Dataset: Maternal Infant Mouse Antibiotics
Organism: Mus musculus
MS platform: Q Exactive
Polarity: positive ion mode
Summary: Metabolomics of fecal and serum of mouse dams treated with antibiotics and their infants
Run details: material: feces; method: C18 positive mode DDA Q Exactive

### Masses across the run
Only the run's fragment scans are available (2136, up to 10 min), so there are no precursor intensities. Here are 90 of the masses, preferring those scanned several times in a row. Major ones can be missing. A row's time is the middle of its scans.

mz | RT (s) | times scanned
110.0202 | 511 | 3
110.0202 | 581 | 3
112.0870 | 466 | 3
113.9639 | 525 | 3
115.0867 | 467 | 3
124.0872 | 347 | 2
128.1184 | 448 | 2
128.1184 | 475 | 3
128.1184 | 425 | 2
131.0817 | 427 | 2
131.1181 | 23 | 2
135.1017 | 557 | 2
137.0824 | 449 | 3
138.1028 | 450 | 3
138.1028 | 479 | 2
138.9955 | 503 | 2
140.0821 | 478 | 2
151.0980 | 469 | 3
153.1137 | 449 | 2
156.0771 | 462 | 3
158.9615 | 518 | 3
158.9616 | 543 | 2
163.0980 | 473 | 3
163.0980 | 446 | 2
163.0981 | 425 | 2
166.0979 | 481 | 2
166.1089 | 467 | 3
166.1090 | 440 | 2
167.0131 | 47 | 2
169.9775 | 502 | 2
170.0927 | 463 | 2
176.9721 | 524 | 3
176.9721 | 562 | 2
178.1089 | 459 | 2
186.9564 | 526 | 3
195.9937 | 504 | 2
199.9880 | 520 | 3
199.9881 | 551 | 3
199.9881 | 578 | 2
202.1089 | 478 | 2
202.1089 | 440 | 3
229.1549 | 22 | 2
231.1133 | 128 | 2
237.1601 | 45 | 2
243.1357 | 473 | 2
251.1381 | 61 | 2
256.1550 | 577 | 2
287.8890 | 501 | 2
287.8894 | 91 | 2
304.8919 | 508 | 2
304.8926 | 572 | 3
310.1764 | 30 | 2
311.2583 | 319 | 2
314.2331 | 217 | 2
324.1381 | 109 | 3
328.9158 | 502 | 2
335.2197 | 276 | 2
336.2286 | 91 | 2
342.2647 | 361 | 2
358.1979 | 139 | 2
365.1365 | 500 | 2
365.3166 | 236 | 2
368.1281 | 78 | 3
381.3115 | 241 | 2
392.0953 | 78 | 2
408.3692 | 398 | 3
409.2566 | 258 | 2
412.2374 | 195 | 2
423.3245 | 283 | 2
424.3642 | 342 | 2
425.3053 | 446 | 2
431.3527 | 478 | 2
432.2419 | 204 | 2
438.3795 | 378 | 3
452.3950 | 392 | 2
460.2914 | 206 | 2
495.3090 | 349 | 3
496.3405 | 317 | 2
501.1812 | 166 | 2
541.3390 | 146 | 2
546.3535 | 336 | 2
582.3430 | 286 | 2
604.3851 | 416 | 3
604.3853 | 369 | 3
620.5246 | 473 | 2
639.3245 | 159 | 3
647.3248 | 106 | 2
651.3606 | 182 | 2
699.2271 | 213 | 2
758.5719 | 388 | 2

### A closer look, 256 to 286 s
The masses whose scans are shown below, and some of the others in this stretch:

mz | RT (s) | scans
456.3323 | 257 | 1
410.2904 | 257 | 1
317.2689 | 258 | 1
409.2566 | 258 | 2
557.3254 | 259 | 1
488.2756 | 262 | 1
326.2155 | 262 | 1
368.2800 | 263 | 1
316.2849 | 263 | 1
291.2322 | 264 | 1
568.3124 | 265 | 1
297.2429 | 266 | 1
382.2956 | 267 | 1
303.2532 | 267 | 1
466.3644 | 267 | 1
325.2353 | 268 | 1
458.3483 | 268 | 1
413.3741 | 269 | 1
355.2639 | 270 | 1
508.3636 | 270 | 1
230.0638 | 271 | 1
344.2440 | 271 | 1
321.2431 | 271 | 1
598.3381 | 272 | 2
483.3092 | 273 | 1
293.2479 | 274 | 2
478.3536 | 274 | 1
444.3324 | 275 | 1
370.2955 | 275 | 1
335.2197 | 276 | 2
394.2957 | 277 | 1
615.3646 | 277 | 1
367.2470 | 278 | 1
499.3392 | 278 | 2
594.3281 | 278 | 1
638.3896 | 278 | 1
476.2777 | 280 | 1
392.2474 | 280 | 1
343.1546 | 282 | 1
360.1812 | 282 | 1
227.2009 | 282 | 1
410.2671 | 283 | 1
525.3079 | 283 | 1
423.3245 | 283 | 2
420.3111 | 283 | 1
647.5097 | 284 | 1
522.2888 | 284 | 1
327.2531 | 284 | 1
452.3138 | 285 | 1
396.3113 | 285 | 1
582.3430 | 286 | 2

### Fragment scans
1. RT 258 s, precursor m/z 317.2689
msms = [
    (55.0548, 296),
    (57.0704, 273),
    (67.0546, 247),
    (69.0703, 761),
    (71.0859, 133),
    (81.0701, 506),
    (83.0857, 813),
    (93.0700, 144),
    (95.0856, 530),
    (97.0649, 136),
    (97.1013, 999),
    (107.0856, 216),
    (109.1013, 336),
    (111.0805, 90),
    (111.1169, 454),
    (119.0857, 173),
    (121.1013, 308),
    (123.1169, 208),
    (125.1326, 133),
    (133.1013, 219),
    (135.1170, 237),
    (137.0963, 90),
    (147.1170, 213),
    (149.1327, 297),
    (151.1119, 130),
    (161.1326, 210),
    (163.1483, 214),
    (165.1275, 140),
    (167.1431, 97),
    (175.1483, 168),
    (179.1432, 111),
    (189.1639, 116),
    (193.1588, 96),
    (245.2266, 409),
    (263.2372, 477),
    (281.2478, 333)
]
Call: Assigned product ions: 97.1013 C7H13+, 83.0857 C6H11+. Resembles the [M+H]+ spectrum of 8-hydroxy-8-(3-octyloxiran-2-yl)octanoic acid (CCCCCCCCC1OC1C(O)CCCCCCC(=O)O, m/z 315.2530); the precursor differs by +H2. That gives C18H36O4 ([M+H]+). The link is tentative.

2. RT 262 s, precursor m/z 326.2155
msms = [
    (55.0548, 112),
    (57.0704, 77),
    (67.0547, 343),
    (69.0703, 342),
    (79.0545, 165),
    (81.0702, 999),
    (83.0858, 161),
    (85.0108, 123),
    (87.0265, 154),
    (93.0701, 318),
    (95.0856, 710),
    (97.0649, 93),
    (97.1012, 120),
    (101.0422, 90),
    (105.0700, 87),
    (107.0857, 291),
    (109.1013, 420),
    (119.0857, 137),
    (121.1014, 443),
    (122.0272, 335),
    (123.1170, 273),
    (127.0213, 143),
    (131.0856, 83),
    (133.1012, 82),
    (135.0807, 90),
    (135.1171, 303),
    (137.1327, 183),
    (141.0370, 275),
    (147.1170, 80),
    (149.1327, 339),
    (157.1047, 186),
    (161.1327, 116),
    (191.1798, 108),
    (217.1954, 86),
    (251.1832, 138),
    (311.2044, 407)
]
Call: C18H32NO2S+; most likely C18H31NO2S as [M+H]+. No structure assigned. (p = 0.97).
Candidates for C18H31NO2S [M+H]+, with the chance of each: S-farnesylcysteine, CC(C)=CCCC(C)=CCCC(C)=CCSCC(N)C(=O)O 0.21 | CC(C)=CCCC(C)=CCCC(C)=CCNC(CS)C(=O)O 0.05 | none of these 0.74

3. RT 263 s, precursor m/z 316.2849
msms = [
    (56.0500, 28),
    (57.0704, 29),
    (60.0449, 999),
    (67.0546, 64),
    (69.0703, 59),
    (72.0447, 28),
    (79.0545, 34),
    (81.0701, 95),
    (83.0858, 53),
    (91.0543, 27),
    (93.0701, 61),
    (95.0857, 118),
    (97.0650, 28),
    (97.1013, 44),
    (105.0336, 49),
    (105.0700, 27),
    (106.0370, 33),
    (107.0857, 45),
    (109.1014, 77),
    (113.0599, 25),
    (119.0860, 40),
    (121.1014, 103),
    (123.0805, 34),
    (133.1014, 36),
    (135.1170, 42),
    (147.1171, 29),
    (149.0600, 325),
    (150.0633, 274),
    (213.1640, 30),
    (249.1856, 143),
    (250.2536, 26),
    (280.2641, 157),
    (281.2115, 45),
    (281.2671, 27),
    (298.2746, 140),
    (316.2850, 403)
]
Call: C18H38NO3+; most likely C18H37NO3 as [M+H]+. No structure assigned. (p = 0.71)

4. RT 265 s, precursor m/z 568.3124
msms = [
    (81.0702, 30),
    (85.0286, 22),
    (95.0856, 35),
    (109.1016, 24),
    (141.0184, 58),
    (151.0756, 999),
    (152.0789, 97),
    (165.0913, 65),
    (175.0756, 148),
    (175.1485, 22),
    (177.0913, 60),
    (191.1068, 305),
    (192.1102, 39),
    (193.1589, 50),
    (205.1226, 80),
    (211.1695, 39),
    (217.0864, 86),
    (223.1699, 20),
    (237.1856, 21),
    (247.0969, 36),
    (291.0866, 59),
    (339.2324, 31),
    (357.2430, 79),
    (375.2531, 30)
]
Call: C29H46NO10+; most likely C29H42O10 as [M+NH4]+. No structure assigned. (p = 0.98)

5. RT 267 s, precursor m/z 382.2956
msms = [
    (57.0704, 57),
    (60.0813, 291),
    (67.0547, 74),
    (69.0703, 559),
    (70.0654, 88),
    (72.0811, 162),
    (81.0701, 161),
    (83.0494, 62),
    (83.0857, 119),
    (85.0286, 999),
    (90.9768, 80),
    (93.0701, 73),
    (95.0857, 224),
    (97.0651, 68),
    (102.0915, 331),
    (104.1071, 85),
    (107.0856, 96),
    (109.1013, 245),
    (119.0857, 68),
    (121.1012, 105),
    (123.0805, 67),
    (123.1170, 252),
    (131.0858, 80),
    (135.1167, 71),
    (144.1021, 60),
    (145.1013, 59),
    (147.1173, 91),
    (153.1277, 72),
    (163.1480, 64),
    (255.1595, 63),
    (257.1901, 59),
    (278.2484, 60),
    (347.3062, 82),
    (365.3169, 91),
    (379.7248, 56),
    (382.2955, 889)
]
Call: Assigned product ions: 123.1170 C9H15+, 109.1013 C8H13+, 102.0915 C5H12NO+, 85.0286 C4H5O2+, 69.0703 C5H9+, 60.0813 C3H10N+. Ion formula C22H40NO4+; adduct and structure open. (p = 0.97)

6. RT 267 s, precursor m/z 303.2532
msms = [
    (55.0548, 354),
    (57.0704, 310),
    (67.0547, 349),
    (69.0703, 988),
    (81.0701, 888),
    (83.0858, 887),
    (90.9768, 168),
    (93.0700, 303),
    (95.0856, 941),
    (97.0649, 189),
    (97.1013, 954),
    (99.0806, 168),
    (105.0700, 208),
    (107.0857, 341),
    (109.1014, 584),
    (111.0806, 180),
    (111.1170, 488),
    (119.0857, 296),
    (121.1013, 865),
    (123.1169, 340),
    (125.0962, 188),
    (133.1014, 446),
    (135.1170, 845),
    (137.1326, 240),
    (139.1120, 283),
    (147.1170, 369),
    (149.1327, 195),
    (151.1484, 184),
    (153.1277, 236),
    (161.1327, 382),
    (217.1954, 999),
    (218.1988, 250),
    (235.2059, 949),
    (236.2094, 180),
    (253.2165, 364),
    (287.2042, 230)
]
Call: Fragment formulas: 217.1954 C16H25+, 97.1013 C7H13+, 69.0703 C5H9+. C17H35O4+; most likely C17H34O4 as [M+H]+. No structure assigned. (p = 1.00).
Candidates for C17H34O4 [M+H]+, with the chance of each: methyl 10,16-dihydroxyhexadecanoate, COC(=O)CCCCCCCCC(O)CCCCCCO 0.28 | methyl 9,16-dihydroxyhexadecanoate, COC(=O)CCCCCCCC(O)CCCCCCCO 0.14 | methyl 7,16-dihydroxyhexadecanoate, COC(=O)CCCCCC(O)CCCCCCCCCO 0.04 | methyl 8,16-dihydroxyhexadecanoate, COC(=O)CCCCCCC(O)CCCCCCCCO 0.03 | none of these 0.51

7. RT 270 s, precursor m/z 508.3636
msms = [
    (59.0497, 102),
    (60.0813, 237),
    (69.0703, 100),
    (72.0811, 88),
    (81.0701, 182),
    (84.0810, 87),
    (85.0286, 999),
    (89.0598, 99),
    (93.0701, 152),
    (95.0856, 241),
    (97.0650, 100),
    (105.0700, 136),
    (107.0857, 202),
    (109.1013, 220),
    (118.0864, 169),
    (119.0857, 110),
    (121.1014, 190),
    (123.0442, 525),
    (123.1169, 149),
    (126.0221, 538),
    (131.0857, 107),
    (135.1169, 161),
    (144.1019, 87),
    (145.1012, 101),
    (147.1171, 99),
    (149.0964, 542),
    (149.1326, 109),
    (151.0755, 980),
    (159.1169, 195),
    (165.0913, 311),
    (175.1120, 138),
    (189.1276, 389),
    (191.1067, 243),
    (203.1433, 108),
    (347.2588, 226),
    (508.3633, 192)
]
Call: Peaks explained: 151.0755 C9H11O2+, 149.0964 C10H13O+, 123.0442 C7H7O2+, 85.0286 C4H5O2+. Fragments are those of a acylcarnitine. Mass fits CAR 22:4;O2, C29H49NO6, as [M+H]+.

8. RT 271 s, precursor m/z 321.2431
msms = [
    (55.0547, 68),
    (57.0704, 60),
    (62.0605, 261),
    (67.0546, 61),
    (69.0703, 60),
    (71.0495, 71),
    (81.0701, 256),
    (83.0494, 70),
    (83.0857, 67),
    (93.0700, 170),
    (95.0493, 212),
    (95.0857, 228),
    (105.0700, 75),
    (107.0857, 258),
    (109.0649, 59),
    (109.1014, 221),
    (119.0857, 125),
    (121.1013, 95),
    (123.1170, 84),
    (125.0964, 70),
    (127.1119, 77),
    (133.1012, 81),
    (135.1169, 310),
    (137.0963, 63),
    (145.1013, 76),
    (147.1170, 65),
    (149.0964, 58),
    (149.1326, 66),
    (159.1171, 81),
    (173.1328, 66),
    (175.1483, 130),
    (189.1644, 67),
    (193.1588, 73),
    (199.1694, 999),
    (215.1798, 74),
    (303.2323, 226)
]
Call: Ion formula C20H33O3+; adduct and structure open. (p = 1.00)

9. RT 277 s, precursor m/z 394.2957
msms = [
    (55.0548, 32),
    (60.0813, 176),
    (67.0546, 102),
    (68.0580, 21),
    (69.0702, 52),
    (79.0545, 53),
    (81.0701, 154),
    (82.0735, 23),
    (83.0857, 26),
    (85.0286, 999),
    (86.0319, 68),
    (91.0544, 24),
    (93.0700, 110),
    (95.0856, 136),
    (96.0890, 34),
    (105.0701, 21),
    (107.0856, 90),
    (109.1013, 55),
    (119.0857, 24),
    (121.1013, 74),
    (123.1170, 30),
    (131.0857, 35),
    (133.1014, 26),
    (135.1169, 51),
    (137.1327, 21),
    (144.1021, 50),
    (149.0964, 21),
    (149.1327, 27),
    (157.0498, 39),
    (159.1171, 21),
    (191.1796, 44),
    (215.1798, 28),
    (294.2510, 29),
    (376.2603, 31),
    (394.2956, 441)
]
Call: Assigned product ions: 95.0856 C7H11+, 85.0286 C4H5O2+, 81.0701 C6H9+, 60.0813 C3H10N+. Ion formula C23H40NO4+; adduct and structure open. (p = 1.00)

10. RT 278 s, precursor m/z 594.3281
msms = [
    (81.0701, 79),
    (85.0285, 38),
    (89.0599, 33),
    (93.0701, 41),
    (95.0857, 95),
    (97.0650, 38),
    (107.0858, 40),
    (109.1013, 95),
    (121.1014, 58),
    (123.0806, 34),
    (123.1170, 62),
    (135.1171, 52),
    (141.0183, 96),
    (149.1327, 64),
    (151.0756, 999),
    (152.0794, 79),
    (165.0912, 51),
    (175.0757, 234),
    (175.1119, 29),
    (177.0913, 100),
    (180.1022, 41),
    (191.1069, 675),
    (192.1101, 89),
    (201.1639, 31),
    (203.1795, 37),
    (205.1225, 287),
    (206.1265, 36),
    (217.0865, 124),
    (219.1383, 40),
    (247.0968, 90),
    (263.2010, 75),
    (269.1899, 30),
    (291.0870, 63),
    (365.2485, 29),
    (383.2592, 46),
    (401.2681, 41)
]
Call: Peaks explained: 191.1069 C12H15O2+, 151.0756 C9H11O2+. C31H48NO10+; most likely C31H44O10 as [M+NH4]+. No structure assigned. (p = 0.97)

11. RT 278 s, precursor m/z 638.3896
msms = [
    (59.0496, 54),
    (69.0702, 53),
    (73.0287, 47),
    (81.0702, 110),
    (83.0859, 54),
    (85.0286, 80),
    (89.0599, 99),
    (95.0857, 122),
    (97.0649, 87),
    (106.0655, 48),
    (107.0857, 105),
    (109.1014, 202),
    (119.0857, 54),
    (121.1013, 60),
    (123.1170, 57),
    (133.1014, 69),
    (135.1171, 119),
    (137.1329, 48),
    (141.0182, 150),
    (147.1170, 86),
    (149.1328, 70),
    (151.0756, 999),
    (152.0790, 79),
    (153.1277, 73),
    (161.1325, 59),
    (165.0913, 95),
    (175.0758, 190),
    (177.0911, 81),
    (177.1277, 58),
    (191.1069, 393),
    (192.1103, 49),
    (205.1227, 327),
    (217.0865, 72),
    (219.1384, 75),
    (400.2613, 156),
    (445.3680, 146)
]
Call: Assigned product ions: 191.1069 C12H15O2+, 151.0756 C9H11O2+. C34H56NO10+; most likely C34H52O10 as [M+NH4]+. No structure assigned. (p = 0.94)

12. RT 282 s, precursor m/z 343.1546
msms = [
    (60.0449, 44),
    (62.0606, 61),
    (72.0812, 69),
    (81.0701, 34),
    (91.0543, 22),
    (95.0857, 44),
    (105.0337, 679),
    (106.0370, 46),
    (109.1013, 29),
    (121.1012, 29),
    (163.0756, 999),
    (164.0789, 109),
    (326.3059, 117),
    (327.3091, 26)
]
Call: Fragments: 163.0756 C10H11O2+, 105.0337 C7H5O+, 95.0857 C7H11+. Tentatively Di(propylene glycol) dibenzoate, CC(COCC(C)OC(=O)c1ccccc1)OC(=O)c1ccccc1 (C20H22O5, [M+H]+). (p = 0.59).
Candidates for C20H22O5 [M+H]+, with the chance of each: Di(propylene glycol) dibenzoate, CC(COCC(C)OC(=O)c1ccccc1)OC(=O)c1ccccc1 0.59 | 2-(2-benzoyloxypropoxy)propyl benzoate, CC(COC(=O)c1ccccc1)OCC(C)OC(=O)c1ccccc1 0.11 | 3-(3-benzoyloxypropoxy)propyl benzoate, O=C(OCCCOCCCOC(=O)c1ccccc1)c1ccccc1 0.10 | 2-(1-benzoyloxypropan-2-yloxy)propyl benzoate, CC(COC(=O)c1ccccc1)OC(C)COC(=O)c1ccccc1 0.09 | none of these 0.11

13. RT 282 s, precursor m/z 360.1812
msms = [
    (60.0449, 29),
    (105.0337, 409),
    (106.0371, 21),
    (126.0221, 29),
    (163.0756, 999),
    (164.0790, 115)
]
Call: Assigned product ions: 163.0756 C10H11O2+, 105.0337 C7H5O+. Tentatively Di(propylene glycol) dibenzoate, CC(COCC(C)OC(=O)c1ccccc1)OC(=O)c1ccccc1 (C20H22O5, [M+NH4]+). (p = 0.63).
Candidates for C20H22O5 [M+NH4]+, with the chance of each: Di(propylene glycol) dibenzoate, CC(COCC(C)OC(=O)c1ccccc1)OC(=O)c1ccccc1 0.63 | 2-(2-benzoyloxypropoxy)propyl benzoate, CC(COC(=O)c1ccccc1)OCC(C)OC(=O)c1ccccc1 0.14 | 2-(1-benzoyloxypropan-2-yloxy)propyl benzoate, CC(COC(=O)c1ccccc1)OC(C)COC(=O)c1ccccc1 0.06 | 3-(3-benzoyloxypropoxy)propyl benzoate, O=C(OCCCOCCCOC(=O)c1ccccc1)c1ccccc1 0.04 | none of these 0.13

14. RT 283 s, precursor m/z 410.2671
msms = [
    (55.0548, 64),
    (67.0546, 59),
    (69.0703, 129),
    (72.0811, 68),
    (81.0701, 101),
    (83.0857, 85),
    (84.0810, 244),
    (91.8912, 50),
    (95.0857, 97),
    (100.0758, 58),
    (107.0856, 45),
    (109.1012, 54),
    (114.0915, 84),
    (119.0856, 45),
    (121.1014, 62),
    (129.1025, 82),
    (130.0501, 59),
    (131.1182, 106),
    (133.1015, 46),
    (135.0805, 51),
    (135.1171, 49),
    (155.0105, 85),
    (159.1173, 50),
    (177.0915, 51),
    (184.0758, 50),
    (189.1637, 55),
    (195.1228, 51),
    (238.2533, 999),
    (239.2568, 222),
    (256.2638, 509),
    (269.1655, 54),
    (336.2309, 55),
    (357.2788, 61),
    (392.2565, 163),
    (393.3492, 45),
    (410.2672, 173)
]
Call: Precursor loses H2O to 392.2565. Peaks explained: 256.2638 C16H34NO+, 238.2533 C16H32N+. Probably LPE O-14:1, C19H40NO6P, as [M+H]+. (p = 0.89)

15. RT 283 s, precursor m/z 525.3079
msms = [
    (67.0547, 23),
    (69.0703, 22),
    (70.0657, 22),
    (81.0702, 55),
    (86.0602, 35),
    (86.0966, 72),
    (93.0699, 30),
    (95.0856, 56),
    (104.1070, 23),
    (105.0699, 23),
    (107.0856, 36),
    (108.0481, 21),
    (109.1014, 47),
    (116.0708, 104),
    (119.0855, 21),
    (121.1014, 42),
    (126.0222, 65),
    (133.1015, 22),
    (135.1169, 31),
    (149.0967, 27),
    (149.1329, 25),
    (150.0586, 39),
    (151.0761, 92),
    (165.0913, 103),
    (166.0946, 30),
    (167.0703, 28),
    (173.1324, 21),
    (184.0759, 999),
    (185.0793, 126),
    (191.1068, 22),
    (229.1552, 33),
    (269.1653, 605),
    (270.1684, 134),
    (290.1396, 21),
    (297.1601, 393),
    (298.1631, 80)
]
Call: Fragments with one fitting formula: 165.0913 C10H13O2+, 151.0761 C9H11O2+, 116.0708 C5H10NO2+, 95.0856 C7H11+, 86.0966 C5H12N+. Ranked ion formulas (unconfirmed): C29H41N4O5+ 0.28.

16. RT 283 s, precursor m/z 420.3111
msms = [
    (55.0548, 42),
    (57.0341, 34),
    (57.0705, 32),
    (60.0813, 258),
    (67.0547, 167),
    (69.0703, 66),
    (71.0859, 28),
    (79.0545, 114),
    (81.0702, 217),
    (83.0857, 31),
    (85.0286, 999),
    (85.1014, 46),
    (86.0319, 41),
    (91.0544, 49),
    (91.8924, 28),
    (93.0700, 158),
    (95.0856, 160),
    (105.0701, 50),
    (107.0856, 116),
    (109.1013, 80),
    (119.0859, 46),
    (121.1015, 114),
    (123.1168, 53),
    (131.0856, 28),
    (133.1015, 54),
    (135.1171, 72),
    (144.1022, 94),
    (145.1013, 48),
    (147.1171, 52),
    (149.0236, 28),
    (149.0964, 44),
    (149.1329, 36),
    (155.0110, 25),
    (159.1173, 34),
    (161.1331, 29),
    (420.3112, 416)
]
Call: Assigned product ions: 85.0286 C4H5O2+, 81.0702 C6H9+, 67.0547 C5H7+, 60.0813 C3H10N+. Ion formula C25H42NO4+; adduct and structure open. (p = 1.00)

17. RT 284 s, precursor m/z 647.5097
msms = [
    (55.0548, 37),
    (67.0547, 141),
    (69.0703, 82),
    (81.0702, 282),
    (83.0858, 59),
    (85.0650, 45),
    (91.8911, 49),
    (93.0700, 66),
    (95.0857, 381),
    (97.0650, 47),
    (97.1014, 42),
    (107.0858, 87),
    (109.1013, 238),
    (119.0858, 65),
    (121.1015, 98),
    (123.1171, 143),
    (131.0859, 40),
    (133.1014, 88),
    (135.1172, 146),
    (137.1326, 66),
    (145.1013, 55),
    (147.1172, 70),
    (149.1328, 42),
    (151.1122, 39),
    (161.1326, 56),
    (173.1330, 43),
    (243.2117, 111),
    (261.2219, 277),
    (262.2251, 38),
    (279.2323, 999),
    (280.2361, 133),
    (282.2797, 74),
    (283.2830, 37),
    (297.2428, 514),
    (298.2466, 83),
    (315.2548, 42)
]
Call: Fragments with one fitting formula: 135.1172 C10H15+, 123.1171 C9H15+, 109.1013 C8H13+, 95.0857 C7H11+, 81.0702 C6H9+. Ranked ion formulas (unconfirmed): C36H71O9+ 0.77. The first would be C36H70O9 as [M+H]+.

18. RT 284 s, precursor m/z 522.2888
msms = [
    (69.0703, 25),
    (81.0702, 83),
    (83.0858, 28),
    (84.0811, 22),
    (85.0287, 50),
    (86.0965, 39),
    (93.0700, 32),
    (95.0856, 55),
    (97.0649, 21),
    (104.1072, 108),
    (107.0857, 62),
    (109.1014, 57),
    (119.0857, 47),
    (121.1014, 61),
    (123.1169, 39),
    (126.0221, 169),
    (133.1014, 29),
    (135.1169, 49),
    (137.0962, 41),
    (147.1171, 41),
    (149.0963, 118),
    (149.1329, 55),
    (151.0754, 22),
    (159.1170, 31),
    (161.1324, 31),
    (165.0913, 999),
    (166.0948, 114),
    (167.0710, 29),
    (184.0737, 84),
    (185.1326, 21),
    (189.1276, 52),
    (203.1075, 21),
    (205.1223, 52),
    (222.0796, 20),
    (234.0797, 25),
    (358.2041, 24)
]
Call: Assigned ions: 165.0913 C10H13O2+, 149.0963 C10H13O+, 126.0221 C2H8NO3S+, 104.1072 C5H14NO+. Ion formula C28H44NO6S+; adduct and structure open. (p = 0.91)

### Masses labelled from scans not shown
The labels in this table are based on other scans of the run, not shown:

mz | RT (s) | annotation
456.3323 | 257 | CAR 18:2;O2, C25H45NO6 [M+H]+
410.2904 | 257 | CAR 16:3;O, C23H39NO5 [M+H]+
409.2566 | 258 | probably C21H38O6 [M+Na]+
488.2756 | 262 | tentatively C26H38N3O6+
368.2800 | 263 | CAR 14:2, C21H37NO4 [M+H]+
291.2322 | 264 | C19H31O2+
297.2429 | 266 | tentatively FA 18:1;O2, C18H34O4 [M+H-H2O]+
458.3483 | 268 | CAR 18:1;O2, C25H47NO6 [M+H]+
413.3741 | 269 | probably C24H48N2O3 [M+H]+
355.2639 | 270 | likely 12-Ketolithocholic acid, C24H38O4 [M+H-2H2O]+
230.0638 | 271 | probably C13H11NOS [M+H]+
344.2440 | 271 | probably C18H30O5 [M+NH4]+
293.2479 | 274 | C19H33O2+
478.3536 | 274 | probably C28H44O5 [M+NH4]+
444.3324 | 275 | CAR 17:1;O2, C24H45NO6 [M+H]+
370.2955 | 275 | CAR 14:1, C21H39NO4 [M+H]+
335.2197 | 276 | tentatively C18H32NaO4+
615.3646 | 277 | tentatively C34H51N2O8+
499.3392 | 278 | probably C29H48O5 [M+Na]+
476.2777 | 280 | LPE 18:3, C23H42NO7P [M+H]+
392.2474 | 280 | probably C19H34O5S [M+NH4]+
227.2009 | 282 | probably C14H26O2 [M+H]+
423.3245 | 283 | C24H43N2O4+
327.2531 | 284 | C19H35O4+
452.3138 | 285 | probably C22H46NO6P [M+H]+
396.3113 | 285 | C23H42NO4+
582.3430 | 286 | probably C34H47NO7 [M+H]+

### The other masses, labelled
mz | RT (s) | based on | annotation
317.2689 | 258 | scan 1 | probably C18H36O4 [M+H]+
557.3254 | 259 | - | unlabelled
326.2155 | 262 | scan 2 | probably C18H31NO2S [M+H]+
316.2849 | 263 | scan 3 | probably C18H37NO3 [M+H]+
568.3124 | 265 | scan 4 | probably C29H42O10 [M+NH4]+
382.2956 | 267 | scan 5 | C22H40NO4+
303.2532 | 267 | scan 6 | probably C17H34O4 [M+H]+
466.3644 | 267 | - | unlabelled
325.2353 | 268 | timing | probably [M+Na]+ of the molecule that gives 303.2532 (C17H34O4)
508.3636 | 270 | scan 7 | CAR 22:4;O2, C29H49NO6 [M+H]+
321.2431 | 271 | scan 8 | C20H33O3+
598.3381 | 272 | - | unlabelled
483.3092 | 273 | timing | probably [M+Na]+ of the molecule that gives 478.3536 (C28H44O5)
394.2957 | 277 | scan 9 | C23H40NO4+
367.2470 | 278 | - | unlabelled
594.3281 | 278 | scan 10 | probably C31H44O10 [M+NH4]+
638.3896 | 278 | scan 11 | probably C34H52O10 [M+NH4]+
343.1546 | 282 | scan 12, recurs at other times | tentatively Di(propylene glycol) dibenzoate, C20H22O5 [M+H]+, usually a lab contaminant (perhaps background, or a peak's tail)
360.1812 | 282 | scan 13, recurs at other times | tentatively Di(propylene glycol) dibenzoate, C20H22O5 [M+NH4]+, usually a lab contaminant (perhaps background, or a peak's tail)
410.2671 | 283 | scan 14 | likely LPE O-14:1, C19H40NO6P [M+H]+
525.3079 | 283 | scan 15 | unlabelled
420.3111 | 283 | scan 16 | C25H42NO4+
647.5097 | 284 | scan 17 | unlabelled
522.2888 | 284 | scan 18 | C28H44NO6S+

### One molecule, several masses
- At 267 s, 2 masses probably come from one molecule, C17H34O4: 303.2532 [M+H]+ and 325.2353 [M+Na]+.
- At 274 s, 2 masses probably come from one molecule, C28H44O5: 478.3536 [M+NH4]+ and 483.3092 [M+Na]+.